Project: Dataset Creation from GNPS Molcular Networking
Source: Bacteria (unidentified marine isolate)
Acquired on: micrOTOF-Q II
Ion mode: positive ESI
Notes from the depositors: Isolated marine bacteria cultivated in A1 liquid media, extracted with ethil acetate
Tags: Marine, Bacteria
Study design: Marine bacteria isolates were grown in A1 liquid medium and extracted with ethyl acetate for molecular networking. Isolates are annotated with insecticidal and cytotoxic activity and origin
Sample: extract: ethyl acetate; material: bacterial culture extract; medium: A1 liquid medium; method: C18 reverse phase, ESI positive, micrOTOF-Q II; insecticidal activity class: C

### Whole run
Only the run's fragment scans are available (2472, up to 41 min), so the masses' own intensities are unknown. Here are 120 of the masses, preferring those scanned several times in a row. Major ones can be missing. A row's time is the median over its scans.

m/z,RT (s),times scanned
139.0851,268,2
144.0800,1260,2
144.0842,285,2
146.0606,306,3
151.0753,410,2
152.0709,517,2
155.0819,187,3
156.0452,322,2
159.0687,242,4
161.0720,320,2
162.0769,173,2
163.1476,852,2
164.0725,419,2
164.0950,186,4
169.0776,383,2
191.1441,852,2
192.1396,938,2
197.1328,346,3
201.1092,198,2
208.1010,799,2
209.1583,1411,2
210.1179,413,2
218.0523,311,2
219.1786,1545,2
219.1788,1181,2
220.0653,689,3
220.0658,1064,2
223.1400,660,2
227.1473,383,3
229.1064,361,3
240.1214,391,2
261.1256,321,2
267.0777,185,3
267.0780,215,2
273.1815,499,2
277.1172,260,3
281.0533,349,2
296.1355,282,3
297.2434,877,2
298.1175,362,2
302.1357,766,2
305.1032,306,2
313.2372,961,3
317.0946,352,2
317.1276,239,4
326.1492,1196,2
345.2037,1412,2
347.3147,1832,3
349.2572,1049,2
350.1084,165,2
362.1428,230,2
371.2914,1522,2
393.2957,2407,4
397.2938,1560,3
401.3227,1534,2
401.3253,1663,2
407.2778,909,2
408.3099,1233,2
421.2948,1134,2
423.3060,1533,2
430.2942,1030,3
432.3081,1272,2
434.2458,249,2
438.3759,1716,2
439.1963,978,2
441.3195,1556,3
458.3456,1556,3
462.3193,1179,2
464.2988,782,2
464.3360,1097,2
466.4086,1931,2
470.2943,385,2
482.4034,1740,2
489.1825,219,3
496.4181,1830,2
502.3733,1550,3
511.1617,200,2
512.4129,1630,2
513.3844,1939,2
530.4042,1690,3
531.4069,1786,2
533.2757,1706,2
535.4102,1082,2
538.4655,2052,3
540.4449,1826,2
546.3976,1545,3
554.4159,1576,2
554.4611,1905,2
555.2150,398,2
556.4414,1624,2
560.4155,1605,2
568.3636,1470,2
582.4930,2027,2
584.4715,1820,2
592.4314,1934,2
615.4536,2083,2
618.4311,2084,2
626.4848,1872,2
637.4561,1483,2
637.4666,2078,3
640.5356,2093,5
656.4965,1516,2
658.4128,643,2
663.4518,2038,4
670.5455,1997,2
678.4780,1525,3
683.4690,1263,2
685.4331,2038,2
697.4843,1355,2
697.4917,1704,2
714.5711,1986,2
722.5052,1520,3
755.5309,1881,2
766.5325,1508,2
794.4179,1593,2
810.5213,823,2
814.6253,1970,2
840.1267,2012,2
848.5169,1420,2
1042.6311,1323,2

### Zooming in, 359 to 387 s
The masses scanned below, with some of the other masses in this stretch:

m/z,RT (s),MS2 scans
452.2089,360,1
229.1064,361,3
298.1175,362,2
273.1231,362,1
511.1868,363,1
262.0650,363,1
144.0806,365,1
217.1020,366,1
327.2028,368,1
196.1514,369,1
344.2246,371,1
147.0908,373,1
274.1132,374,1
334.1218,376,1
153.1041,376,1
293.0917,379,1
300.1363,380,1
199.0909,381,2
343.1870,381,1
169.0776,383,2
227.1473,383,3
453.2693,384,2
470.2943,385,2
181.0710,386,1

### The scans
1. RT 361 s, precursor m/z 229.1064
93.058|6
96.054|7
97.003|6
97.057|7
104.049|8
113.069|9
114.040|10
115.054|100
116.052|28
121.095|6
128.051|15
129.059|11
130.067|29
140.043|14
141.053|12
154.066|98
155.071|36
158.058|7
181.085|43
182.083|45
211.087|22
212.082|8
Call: Possibly a dimer of the ion at 115.054. By mass alone: 121.095 C4H13N2O2+. Formula: undetermined. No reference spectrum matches.

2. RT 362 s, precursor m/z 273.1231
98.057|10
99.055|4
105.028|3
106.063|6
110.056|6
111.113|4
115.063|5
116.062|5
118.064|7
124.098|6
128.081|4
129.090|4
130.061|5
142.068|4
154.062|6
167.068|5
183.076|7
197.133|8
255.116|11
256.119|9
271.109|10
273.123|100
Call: Ion C15H17N2O3+, likely [M+H]+ of C15H16N2O3; structure open. A better scan would help confirm this. (p = 0.73).
Fragment ions: 273.123 = precursor; 183.076 = C8H11N2O3+ (loss of C7H6); 167.068 = C9H11O3+; 129.090 = C7H13O2+; 118.064 = C8H8N+; 106.063 = C7H8N+; 105.028 = C2H5N2O3+; 99.055 = C4H7N2O+

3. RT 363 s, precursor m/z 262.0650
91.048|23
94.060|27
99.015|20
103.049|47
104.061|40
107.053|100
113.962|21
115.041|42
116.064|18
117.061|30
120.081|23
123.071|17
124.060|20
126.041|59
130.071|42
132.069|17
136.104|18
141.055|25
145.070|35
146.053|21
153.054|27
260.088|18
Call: Ranked ion formulas (unconfirmed): C12H12N3O2S+, score 0.43. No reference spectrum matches.

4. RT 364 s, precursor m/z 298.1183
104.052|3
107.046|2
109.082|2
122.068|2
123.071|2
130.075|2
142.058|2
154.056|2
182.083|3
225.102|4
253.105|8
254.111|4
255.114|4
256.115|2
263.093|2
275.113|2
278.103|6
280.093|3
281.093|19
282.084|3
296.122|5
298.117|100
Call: Best ion formula, uncertain: C16H16N3O3+.

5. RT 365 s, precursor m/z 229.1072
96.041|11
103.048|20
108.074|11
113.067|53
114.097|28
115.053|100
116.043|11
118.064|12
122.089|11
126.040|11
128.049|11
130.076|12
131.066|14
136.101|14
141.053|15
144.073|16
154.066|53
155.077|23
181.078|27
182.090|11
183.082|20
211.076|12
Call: By mass alone: 128.049 C9H6N+. Formula: undetermined. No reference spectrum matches.

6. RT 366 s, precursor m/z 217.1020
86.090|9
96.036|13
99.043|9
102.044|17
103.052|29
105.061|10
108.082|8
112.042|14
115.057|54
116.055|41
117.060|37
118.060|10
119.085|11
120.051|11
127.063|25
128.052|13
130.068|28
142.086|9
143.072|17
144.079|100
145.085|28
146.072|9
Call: Formula: undetermined. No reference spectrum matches.

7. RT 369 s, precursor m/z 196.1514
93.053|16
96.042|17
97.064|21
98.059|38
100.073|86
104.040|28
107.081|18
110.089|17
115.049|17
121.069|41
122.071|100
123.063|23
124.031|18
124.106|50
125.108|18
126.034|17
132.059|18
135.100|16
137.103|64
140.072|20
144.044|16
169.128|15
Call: By mass alone: 135.100 C6H15O3+, 93.053 C3H9O3+. Formula: undetermined. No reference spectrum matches.

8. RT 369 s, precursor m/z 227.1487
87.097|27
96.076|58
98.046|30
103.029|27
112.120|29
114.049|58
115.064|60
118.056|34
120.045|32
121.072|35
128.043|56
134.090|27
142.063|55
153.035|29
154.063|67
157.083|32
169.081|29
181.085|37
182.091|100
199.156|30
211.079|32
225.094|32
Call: Losses from the precursor: C2H7N to 182.091. Formula: undetermined. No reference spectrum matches.

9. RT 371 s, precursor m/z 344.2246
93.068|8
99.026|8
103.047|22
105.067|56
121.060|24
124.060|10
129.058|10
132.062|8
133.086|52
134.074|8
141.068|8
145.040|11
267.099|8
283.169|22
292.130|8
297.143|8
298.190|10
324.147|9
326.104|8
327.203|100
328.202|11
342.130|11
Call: [M+NH4]+ of C14H30O8, probably heptaethylene glycol, OCCOCCOCCOCCOCCOCCOCCO. A better scan would help confirm this. (p = 0.82).
Fragment ions: 327.203 = C14H31O8+ (loss of NH3); 141.068 = C11H9+; 133.086 = C6H13O3+ (*CCOCCOCCO); 93.068 = C7H9+
Candidates for C14H30O8 [M+NH4]+, with the chance of each: 0.82 heptaethylene glycol, OCCOCCOCCOCCOCCOCCOCCO; 0.18 other

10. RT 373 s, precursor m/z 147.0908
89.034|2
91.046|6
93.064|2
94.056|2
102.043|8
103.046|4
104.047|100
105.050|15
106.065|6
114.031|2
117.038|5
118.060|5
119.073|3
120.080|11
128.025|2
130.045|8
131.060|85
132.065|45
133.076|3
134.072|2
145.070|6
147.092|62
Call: Best ion formula, uncertain: C9H11N2+. This spectrum alone may not be enough to confirm it. (p = 0.60).
Fragment ions: 147.092 = precursor; 131.060 = C8H7N2+ (loss of CH4); 120.080 = C8H10N+ (loss of HCN); 106.065 = C7H8N+ (loss of C2H3N); 104.047 = C7H6N+ (loss of C2H5N)
Candidates for C9H10N2 [M+H]+, with the chance of each: 0.41 Dimethylbenzimidazole, Cc1cc2nc[nH]c2cc1C; 0.59 other

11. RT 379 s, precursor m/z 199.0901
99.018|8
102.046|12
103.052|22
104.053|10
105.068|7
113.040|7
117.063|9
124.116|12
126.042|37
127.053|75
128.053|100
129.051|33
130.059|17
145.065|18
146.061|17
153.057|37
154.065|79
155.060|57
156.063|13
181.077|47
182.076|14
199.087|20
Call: Losses from the precursor: H2O to 181.077. Formula: undetermined. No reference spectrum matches.

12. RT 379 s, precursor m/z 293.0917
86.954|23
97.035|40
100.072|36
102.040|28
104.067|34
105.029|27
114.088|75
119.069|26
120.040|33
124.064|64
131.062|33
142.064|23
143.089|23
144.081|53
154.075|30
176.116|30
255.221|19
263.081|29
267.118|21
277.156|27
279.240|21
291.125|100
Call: Losses from the precursor: CH2O to 263.081. Formula: undetermined. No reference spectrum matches.

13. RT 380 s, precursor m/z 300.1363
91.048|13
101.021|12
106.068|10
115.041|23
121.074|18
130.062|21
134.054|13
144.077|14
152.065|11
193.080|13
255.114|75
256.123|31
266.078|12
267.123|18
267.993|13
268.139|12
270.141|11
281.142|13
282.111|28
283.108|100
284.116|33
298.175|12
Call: Losses from the precursor: NH3 to 283.108, CH3NO to 255.114. Ranked ion formulas (unconfirmed): C13H22N3O3S+, score 0.32. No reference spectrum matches.

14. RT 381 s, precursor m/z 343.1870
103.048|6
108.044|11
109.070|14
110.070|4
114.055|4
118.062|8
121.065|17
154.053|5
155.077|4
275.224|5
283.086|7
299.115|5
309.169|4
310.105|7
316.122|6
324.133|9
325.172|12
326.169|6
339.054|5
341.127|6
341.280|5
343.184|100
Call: Losses from the precursor: H2O to 325.172. By mass alone: 114.055 C5H8NO2+, 103.048 C3H7N2O2+. Formula: undetermined. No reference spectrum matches.

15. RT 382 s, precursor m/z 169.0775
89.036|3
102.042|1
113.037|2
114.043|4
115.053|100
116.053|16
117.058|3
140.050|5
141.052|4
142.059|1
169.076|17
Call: Ion C11H9N2+, likely [M+H]+ of C11H8N2; structure open. (p = 0.90).
Fragment ions: 169.076 = precursor; 140.050 = C10H6N+ (loss of CH3N); 115.053 = C9H7+ (loss of C2H2N2)
Candidates for C11H8N2 [M+H]+, with the chance of each: 0.06 Norharman, c1ccc2c(c1)[nH]c1cnccc12; 0.05 Carboline, c1ccc2c(c1)[nH]c1ncccc12; 0.89 other

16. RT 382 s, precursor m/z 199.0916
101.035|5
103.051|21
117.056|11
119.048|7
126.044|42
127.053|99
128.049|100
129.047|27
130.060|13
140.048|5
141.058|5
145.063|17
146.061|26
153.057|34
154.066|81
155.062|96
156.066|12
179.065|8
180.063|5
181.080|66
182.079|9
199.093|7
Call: Losses from the precursor: H2O to 181.080. Formula: undetermined. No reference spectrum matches.

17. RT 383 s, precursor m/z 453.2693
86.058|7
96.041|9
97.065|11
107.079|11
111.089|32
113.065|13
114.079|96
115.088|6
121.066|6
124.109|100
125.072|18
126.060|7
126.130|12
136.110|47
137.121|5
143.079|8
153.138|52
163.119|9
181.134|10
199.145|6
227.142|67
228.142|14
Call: By mass alone: 153.138 C9H17N2+, 125.072 C6H9N2O+, 86.058 C4H8NO+. Formula: undetermined. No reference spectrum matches.

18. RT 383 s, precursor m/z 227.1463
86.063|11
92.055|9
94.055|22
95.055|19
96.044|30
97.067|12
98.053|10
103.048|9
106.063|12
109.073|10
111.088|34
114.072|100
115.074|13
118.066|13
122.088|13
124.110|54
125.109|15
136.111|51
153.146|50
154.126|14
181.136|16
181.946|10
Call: Losses from the precursor: C2H2O3 to 153.146. By mass alone: 103.048 C3H7N2O2+. Formula: undetermined. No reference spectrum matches.

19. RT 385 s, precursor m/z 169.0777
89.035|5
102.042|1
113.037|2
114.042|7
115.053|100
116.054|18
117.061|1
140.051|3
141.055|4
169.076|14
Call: Ion C11H9N2+, likely [M+H]+ of C11H8N2; structure open. (p = 0.90). Likely class: Indoles and derivatives.
Fragment ions: 169.076 = precursor; 115.053 = C9H7+ (loss of C2H2N2)
Candidates for C11H8N2 [M+H]+, with the chance of each: 0.06 Norharman, c1ccc2c(c1)[nH]c1cnccc12; 0.05 Carboline, c1ccc2c(c1)[nH]c1ncccc12; 0.89 other

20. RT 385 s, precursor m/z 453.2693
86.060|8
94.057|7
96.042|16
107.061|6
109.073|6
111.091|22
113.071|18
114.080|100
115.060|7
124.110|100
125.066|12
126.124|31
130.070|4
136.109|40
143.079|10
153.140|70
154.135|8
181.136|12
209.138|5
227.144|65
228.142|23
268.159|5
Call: By mass alone: 113.071 C5H9N2O+, 86.060 C4H8NO+. Formula: undetermined. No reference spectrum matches.

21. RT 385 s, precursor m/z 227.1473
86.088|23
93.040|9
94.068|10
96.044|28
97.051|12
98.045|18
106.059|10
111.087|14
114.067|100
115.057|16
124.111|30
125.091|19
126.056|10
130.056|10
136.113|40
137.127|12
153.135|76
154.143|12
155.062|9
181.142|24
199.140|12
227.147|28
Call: Losses from the precursor: CH2O2 to 181.142. Formula: undetermined. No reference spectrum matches.

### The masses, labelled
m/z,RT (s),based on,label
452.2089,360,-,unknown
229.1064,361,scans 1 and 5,unknown
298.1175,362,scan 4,tentatively C16H16N3O3+
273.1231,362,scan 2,probably C15H16N2O3 [M+H]+
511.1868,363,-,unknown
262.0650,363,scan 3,unknown
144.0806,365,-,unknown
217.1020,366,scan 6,unknown
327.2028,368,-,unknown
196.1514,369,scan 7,unknown
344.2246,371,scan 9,"likely heptaethylene glycol, C14H30O8 [M+NH4]+, usually a lab contaminant"
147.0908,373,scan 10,tentatively C9H11N2+
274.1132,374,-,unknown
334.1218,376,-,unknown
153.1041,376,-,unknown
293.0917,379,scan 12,unknown
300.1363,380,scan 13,unknown
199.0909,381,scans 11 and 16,unknown
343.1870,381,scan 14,unknown
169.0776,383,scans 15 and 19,probably C11H8N2 [M+H]+
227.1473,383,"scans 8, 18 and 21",unknown
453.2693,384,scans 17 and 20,unknown
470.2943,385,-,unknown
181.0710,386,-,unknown